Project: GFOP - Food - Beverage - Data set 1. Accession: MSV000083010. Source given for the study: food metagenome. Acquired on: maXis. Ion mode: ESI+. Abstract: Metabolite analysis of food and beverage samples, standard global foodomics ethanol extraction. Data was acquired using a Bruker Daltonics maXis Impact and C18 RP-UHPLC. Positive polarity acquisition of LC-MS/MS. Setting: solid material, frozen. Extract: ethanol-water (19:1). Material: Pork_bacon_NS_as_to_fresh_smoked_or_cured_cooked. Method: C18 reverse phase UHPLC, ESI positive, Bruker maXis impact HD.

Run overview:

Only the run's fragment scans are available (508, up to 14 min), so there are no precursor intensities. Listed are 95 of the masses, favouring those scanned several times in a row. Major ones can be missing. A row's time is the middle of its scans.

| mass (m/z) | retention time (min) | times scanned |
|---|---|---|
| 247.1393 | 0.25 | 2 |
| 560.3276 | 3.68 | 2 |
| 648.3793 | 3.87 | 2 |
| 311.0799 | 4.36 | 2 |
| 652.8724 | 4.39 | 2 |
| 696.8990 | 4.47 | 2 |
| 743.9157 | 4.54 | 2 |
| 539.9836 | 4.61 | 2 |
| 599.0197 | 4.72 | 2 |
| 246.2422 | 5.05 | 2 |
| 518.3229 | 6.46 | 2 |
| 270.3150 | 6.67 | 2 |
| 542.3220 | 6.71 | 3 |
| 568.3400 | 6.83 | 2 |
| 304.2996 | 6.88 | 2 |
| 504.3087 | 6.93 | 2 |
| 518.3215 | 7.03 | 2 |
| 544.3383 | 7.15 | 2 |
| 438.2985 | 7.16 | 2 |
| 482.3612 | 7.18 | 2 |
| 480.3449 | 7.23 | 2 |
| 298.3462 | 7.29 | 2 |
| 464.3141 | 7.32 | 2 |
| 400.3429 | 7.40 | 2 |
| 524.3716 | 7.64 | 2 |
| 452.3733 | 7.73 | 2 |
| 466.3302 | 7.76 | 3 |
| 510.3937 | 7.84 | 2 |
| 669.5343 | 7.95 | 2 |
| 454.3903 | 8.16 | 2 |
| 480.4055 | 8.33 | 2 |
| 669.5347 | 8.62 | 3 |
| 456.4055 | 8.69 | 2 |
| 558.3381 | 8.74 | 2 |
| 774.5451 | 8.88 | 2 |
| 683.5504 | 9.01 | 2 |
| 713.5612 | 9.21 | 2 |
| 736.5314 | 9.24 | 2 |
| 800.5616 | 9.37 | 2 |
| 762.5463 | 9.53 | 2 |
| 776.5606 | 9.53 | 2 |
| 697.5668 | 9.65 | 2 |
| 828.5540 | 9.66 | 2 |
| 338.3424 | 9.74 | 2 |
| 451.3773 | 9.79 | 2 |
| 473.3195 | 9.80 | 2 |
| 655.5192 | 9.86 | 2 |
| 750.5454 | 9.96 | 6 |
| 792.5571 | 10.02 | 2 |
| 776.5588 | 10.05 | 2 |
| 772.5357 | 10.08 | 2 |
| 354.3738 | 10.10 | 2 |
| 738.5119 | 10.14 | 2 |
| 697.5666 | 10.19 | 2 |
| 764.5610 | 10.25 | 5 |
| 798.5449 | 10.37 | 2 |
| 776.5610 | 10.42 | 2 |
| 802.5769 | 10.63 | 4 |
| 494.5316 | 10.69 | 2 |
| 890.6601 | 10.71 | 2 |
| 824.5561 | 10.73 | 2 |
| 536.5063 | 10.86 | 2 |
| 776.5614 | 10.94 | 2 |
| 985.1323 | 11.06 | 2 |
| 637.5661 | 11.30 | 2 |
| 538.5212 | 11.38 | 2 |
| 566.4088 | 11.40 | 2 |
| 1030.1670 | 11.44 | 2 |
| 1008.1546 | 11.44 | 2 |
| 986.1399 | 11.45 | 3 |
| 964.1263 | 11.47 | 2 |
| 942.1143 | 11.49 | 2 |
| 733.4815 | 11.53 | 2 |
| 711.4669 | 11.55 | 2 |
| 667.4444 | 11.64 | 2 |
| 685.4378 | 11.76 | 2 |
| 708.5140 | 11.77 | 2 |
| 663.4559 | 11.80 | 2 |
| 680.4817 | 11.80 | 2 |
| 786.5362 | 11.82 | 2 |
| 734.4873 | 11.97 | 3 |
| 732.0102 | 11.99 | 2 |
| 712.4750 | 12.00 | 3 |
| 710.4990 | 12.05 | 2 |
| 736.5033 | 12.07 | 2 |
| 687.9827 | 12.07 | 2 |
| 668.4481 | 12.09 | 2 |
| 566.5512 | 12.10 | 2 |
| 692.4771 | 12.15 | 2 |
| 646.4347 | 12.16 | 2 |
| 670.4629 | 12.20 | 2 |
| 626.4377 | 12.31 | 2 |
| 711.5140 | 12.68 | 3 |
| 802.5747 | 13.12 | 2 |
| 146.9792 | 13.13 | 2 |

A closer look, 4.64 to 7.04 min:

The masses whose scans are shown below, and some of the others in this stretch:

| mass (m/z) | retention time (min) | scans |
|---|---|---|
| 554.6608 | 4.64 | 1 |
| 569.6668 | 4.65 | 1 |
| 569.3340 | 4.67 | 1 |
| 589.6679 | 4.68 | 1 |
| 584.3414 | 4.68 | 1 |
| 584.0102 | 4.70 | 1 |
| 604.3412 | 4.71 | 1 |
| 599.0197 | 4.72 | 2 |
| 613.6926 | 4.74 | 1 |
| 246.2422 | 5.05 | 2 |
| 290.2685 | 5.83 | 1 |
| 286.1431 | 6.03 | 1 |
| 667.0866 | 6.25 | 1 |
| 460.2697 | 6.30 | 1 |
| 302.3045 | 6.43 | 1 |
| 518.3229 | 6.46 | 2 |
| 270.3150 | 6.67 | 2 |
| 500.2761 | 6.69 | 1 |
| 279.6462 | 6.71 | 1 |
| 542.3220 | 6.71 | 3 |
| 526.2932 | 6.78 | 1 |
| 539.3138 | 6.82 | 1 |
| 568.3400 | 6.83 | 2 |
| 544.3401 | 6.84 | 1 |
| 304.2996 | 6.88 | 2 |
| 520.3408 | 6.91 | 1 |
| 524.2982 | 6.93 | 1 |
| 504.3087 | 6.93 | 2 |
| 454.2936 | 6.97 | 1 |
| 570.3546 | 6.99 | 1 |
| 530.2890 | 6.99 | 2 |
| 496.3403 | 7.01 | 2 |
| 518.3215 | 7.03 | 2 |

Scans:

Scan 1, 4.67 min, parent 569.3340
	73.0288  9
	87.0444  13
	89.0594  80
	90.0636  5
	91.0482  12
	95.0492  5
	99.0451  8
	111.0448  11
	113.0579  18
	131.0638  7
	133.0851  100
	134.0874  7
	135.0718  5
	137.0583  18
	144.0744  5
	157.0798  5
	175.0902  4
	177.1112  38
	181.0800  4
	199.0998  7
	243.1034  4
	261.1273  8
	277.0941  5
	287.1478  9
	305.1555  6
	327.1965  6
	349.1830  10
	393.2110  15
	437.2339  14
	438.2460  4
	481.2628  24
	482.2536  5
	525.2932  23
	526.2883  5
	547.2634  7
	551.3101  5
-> Low-mass fragments fit 89.0594 C4H9O2+, 87.0444 C4H7O2+, 73.0288 C3H5O2+. No formula scored well. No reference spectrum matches.

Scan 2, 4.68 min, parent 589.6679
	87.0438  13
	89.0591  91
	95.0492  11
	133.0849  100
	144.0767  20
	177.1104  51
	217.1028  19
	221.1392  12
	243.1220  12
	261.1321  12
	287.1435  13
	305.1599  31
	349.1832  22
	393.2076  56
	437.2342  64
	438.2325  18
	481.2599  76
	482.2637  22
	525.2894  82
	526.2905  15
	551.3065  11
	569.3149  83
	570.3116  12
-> Low-mass fragments fit 95.0492 C6H7O+, 89.0591 C4H9O2+, 87.0438 C4H7O2+. No formula scored well. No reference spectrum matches.

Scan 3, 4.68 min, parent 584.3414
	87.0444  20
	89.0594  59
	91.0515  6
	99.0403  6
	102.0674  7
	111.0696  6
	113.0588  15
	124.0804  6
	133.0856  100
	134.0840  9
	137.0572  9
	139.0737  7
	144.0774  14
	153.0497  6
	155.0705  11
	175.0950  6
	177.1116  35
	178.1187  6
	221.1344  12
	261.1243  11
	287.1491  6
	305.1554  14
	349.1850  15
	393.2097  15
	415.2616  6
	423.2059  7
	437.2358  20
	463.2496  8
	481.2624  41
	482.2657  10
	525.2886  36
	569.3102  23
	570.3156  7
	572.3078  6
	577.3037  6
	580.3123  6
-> Low-mass fragments fit 155.0705 C8H11O3+, 89.0594 C4H9O2+, 87.0444 C4H7O2+. No formula scored well. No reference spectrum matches.

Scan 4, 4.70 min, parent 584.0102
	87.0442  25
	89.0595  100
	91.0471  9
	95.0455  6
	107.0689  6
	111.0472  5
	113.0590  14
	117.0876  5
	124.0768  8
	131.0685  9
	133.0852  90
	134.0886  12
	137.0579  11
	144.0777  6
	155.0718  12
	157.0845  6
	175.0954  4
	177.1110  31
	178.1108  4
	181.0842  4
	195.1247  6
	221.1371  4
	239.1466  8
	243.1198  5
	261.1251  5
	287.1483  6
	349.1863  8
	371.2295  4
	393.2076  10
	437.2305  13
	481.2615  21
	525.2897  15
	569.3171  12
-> Low-mass fragments fit 107.0689 C4H11O3+, 89.0595 C4H9O2+, 87.0442 C4H7O2+. No formula scored well. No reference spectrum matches.

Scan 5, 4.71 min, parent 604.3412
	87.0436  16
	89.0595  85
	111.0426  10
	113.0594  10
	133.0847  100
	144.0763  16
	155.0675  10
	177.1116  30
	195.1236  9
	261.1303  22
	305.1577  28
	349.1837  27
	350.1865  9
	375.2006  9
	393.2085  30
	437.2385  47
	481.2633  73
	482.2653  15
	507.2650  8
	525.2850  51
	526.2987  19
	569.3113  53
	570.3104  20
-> Low-mass fragments fit 89.0595 C4H9O2+, 87.0436 C4H7O2+. No formula scored well. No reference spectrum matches.

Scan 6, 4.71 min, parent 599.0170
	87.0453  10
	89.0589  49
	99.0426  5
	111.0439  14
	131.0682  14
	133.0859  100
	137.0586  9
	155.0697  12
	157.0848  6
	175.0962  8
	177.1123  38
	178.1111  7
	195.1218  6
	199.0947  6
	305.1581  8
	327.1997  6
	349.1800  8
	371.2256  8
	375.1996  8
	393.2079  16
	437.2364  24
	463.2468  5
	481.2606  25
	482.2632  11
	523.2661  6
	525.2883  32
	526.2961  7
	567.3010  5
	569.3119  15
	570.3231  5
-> Low-mass fragments fit 133.0859 C6H13O3+, 111.0439 C6H7O2+, 89.0589 C4H9O2+. No formula scored well. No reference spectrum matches.

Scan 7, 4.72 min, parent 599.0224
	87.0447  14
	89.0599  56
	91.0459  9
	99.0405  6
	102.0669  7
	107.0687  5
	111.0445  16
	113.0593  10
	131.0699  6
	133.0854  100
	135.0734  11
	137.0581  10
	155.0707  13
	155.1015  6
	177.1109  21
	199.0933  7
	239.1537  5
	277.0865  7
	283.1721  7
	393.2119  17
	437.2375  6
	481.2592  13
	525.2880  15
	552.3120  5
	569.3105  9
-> Low-mass fragments fit 155.0707 C8H11O3+, 111.0445 C6H7O2+, 89.0599 C4H9O2+, 87.0447 C4H7O2+. No formula scored well. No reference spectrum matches.

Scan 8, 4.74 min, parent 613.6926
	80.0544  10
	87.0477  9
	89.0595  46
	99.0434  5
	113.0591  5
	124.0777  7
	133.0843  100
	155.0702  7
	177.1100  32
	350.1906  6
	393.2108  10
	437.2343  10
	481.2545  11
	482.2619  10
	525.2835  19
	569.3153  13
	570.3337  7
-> Low-mass fragments fit 155.0702 C8H11O3+, 89.0595 C4H9O2+. No formula scored well. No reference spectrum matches.

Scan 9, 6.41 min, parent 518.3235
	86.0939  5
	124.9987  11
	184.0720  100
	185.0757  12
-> Likely the lipid LPC 18:3 (C26H48NO7P, [M+H]+).
Fragment ions: 184.0720: C5H15NO4P+; 124.9987: C2H6O4P+

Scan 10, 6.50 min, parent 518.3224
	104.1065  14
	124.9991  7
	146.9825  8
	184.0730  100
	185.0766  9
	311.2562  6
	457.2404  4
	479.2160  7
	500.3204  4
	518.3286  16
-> C26H49NO7P+; most likely C26H48NO7P as [M+H]+. No structure assigned.
Fragment ions: 311.2562: C19H35O3+; 184.0730: C5H15NO4P+; 124.9991: C2H6O4P+; 104.1065: C5H14NO+

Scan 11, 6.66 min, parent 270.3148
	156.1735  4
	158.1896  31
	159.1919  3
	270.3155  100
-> Likely Dimethyldioctylammonium, CCCCCCCC[N+](C)(C)CCCCCCCC (C18H40N, [M]+).
Chance of each structure for C18H40N [M]+: Dimethyldioctylammonium, CCCCCCCC[N+](C)(C)CCCCCCCC 0.83; none of these 0.17
Fragment ions: 270.3155: C18H40N+ (precursor); 158.1896: C10H24N+; 156.1735: C10H22N+

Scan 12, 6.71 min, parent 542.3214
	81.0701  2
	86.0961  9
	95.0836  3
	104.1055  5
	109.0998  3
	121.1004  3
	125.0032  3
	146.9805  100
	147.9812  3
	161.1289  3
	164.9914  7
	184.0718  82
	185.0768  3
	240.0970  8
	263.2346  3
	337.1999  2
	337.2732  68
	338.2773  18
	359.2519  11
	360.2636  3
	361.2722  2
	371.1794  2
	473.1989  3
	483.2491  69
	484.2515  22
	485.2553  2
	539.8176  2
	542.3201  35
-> C26H50NNaO7P+; most likely C26H50NO7P as [M+Na]+. No structure assigned.
Fragment ions: 483.2491: C23H41NaO7P+ loss of C3H9N; 337.2732: C21H37O3+; 164.9914: C2H7NaO5P+; 146.9805: C2H5NaO4P+; 86.0961: C5H12N+

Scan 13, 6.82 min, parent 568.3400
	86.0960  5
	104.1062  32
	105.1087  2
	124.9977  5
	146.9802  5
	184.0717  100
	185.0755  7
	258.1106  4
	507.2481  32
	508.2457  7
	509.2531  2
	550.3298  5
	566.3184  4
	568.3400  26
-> Likely the lipid LPC 22:6 (C30H50NO7P, [M+H]+).
Fragment ions: 568.3400: C30H51NO7P+ (precursor); 550.3298: C30H49NO6P+ loss of H2O; 184.0717: C5H15NO4P+; 104.1062: C5H14NO+; 86.0960: C5H12N+

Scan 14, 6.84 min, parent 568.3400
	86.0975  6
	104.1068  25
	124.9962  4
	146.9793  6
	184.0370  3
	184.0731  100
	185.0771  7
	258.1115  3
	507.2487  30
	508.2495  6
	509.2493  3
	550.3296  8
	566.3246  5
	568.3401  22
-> Likely the lipid LPC 22:6 (C30H50NO7P, [M+H]+).
Fragment ions: 568.3401: C30H51NO7P+ (precursor); 550.3296: C30H49NO6P+ loss of H2O; 184.0731: C5H15NO4P+; 104.1068: C5H14NO+

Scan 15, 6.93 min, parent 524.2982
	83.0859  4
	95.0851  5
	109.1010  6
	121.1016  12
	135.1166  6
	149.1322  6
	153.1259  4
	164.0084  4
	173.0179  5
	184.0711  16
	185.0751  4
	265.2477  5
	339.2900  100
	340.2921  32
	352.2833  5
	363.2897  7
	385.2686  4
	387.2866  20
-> Tentatively the lipid LPS 18:1 (C24H46NO9P, [M+H]+).
Fragment ions: 385.2686: C18H42O6P+; 363.2897: C23H39O3+; 352.2833: C21H38NO3+; 339.2900: C21H39O3+; 149.1322: C11H17+; 135.1166: C10H15+; 121.1016: C9H13+; 109.1010: C8H13+; 95.0851: C7H11+; 83.0859: C6H11+

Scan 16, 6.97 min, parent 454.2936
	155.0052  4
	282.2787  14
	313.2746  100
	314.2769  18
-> The ion is C21H45NO7P+. A better scan would help confirm this.

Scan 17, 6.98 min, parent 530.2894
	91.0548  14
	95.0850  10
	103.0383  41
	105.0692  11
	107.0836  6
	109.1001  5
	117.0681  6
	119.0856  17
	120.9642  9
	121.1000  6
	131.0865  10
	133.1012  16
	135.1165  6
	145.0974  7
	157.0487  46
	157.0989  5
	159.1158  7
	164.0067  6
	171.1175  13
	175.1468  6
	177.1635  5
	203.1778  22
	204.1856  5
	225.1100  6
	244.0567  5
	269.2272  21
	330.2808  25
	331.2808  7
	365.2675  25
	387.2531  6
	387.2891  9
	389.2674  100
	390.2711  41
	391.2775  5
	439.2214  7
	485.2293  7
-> C26H45NO8P+; most likely C26H44NO8P as [M+H]+. No structure assigned.
Chance of each structure for C26H44NO8P [M+H]+: CCCCCC=CCC=CCC=CCC=CCCCC(=O)OCC(COP(=O)(O)OCCN)OC=O (in silico) 0.07; CCCCCC=CCC=CCC=CCC=CCCCC(=O)OC(COC=O)COP(=O)(O)OCCN (in silico) 0.06; none of these 0.87
Fragment ions: 485.2293: C24H38O8P+ loss of C2H7N; 439.2214: C23H36O6P+ loss of C3H9NO2; 389.2674: C24H37O4+; 387.2891: C25H39O3+; 387.2531: C24H35O4+; 365.2675: C22H37O4+; 244.0567: C6H15NO7P+; 225.1100: C12H17O4+; 203.1778: C15H23+; 177.1635: C13H21+; 175.1468: C13H19+; 159.1158: C12H15+; 157.0487: C7H9O4+; 135.1165: C10H15+; 133.1012: C10H13+; 121.1000: C9H13+; 119.0856: C9H11+; 109.1001: C8H13+; 105.0692: C8H9+; 103.0383: C4H7O3+; 95.0850: C7H11+; 91.0548: C7H7+

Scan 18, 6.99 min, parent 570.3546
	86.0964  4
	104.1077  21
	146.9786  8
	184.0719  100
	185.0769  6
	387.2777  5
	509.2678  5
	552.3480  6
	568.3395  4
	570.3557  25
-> Likely the lipid LPC 22:5 (C30H52NO7P, [M+H]+).
Fragment ions: 570.3557: C30H53NO7P+ (precursor); 184.0719: C5H15NO4P+; 86.0964: C5H12N+

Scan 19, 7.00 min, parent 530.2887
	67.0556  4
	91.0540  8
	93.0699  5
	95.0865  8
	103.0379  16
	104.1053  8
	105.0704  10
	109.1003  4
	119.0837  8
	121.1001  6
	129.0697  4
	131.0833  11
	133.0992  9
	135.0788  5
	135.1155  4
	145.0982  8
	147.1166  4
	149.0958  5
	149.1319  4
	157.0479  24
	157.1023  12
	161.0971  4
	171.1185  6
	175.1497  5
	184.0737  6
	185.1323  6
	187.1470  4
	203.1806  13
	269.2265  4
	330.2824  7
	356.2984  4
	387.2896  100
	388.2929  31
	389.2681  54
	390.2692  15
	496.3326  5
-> Ion formula probably C26H45NO8P+.
Fragment ions: 389.2681: C24H37O4+; 387.2896: C25H39O3+; 269.2265: C20H29+; 185.1323: C14H17+; 184.0737: C5H15NO4P+; 157.0479: C7H9O4+; 149.0958: C10H13O+; 147.1166: C11H15+; 135.1155: C10H15+; 129.0697: C10H9+; 121.1001: C9H13+; 109.1003: C8H13+; 105.0704: C8H9+; 103.0379: C4H7O3+; 93.0699: C7H9+; 91.0540: C7H7+

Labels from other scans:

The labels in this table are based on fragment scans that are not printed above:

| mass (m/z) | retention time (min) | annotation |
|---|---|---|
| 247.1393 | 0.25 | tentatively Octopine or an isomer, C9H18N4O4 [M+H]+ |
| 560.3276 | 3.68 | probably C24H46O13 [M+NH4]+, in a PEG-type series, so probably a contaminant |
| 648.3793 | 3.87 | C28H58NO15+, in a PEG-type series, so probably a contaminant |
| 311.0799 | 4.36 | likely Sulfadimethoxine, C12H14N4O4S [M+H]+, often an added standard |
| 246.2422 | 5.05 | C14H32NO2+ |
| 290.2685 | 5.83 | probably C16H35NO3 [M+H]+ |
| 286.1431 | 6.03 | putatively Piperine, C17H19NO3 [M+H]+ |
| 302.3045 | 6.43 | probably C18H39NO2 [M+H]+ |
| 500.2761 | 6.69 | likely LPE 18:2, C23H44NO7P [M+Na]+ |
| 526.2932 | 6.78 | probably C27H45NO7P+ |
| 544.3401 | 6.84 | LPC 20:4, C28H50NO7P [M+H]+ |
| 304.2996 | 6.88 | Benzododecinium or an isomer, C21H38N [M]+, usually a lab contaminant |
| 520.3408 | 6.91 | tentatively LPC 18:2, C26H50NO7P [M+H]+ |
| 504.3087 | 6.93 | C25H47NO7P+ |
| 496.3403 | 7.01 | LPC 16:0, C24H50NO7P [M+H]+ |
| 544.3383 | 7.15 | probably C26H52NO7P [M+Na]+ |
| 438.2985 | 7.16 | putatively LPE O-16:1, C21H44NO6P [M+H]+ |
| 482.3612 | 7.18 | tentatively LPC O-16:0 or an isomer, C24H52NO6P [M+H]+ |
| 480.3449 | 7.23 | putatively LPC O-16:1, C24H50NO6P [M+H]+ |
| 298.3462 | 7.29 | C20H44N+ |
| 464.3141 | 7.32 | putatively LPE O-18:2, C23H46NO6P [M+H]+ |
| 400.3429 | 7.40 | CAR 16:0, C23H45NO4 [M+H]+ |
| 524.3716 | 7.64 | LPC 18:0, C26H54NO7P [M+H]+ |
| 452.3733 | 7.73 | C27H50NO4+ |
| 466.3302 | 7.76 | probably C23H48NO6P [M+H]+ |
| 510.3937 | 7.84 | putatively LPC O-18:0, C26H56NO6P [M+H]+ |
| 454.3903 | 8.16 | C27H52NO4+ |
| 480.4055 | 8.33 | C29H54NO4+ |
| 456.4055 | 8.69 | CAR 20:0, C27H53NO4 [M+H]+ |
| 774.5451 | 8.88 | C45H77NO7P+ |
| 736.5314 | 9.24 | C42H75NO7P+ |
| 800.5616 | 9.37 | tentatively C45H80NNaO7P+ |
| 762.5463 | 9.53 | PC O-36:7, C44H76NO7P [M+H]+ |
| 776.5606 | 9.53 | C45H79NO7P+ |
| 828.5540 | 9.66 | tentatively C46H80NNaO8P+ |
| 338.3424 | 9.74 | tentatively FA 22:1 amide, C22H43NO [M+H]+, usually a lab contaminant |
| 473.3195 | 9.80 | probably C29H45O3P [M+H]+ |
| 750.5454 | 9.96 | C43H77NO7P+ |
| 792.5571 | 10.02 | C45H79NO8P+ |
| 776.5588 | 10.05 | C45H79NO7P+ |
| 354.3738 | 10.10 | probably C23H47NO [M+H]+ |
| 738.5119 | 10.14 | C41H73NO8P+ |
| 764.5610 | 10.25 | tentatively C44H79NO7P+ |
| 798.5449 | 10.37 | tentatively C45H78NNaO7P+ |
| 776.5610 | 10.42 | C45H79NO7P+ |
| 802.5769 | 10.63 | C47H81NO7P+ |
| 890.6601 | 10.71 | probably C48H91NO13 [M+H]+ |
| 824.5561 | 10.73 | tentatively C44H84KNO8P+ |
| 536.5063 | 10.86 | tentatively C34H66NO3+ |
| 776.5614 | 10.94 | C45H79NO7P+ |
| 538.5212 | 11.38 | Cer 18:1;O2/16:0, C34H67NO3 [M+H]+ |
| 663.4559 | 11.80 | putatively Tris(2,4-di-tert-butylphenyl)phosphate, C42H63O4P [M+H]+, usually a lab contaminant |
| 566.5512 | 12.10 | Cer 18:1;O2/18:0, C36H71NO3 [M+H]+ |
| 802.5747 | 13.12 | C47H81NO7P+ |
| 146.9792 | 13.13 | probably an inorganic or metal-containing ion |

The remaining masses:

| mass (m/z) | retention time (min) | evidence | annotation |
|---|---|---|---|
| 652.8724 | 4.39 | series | probably an ethoxylated polymer, one of a series 44.026 Da apart in neutral mass |
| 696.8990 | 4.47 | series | probably an ethoxylated polymer, one of a series 44.026 Da apart in neutral mass |
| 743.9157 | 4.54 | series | probably an ethoxylated polymer, one of a series 44.026 Da apart in neutral mass |
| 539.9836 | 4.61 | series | probably an ethoxylated polymer, one of a series 44.026 Da apart in neutral mass |
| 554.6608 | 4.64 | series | probably an ethoxylated polymer, one of a series 44.026 Da apart in neutral mass |
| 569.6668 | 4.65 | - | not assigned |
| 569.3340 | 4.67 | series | probably an ethoxylated polymer, one of a series 44.026 Da apart in neutral mass |
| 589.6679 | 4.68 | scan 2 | not assigned |
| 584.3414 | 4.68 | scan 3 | not assigned |
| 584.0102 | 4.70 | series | probably an ethoxylated polymer, one of a series 44.026 Da apart in neutral mass |
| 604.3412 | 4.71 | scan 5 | not assigned |
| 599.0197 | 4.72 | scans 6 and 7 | not assigned |
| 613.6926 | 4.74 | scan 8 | not assigned |
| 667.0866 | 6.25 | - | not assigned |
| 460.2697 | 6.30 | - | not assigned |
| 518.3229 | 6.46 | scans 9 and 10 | likely LPC 18:3, C26H48NO7P [M+H]+ |
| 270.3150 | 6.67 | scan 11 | likely Dimethyldioctylammonium, C18H40N [M]+, usually a lab contaminant |
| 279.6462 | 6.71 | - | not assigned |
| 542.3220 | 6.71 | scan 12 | probably C26H50NO7P [M+Na]+ |
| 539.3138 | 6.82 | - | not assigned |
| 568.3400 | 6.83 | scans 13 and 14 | likely LPC 22:6, C30H50NO7P [M+H]+ |
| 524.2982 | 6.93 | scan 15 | tentatively LPS 18:1, C24H46NO9P [M+H]+ |
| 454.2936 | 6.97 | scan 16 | probably C21H45NO7P+ |
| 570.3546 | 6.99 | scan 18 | likely LPC 22:5, C30H52NO7P [M+H]+ |
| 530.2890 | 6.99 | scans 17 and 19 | probably C26H44NO8P [M+H]+ |
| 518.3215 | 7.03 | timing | probably [M+Na]+ of the molecule that gives 496.3403 (LPC 16:0) |
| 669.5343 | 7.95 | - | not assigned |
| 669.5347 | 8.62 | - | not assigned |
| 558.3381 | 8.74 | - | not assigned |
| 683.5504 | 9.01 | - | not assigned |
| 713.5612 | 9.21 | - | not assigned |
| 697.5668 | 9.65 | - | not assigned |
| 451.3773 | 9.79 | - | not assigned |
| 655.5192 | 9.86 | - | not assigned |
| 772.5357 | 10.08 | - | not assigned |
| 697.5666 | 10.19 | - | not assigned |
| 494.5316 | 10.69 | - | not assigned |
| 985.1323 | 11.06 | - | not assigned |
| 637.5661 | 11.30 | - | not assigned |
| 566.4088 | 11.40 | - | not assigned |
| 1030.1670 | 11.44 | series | probably an ethoxylated polymer, one of a series 44.026 Da apart in neutral mass |
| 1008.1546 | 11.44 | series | probably an ethoxylated polymer, one of a series 44.026 Da apart in neutral mass |
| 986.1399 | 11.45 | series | probably an ethoxylated polymer, one of a series 44.026 Da apart in neutral mass |
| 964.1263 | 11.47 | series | probably an ethoxylated polymer, one of a series 44.026 Da apart in neutral mass |
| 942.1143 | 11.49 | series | probably an ethoxylated polymer, one of a series 44.026 Da apart in neutral mass |
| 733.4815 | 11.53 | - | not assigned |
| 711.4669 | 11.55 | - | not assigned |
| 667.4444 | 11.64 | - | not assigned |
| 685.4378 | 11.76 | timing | probably [M+Na]+ of the molecule that gives 663.4559 (putatively Tris(2,4-di-tert-butylphenyl)phosphate), usually a lab contaminant |
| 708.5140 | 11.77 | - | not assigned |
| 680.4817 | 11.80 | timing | probably [M+NH4]+ of the molecule that gives 663.4559 (putatively Tris(2,4-di-tert-butylphenyl)phosphate), usually a lab contaminant |
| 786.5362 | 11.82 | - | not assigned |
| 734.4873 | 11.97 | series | probably an ethoxylated polymer, one of a series 44.026 Da apart in neutral mass |
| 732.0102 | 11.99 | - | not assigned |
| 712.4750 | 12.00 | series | probably an ethoxylated polymer, one of a series 44.026 Da apart in neutral mass |
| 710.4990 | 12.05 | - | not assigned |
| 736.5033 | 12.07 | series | probably an ethoxylated polymer, one of a series 44.026 Da apart in neutral mass |
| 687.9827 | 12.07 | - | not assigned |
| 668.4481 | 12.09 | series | probably an ethoxylated polymer, one of a series 44.026 Da apart in neutral mass |
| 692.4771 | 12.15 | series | probably an ethoxylated polymer, one of a series 44.026 Da apart in neutral mass |
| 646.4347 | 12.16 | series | probably an ethoxylated polymer, one of a series 44.026 Da apart in neutral mass |
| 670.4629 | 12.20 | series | probably an ethoxylated polymer, one of a series 44.026 Da apart in neutral mass |
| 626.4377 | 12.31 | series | probably an ethoxylated polymer, one of a series 44.026 Da apart in neutral mass |
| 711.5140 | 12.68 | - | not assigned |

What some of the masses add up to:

- At 7.01 min, 2 masses probably come from one molecule, LPC 16:0 (C24H50NO7P): 496.3403 [M+H]+ and 518.3215 [M+Na]+.
- At 11.80 min, 3 masses probably come from one molecule, putatively Tris(2,4-di-tert-butylphenyl)phosphate (C42H63O4P), usually a lab contaminant: 663.4559 [M+H]+, 685.4378 [M+Na]+ and 680.4817 [M+NH4]+.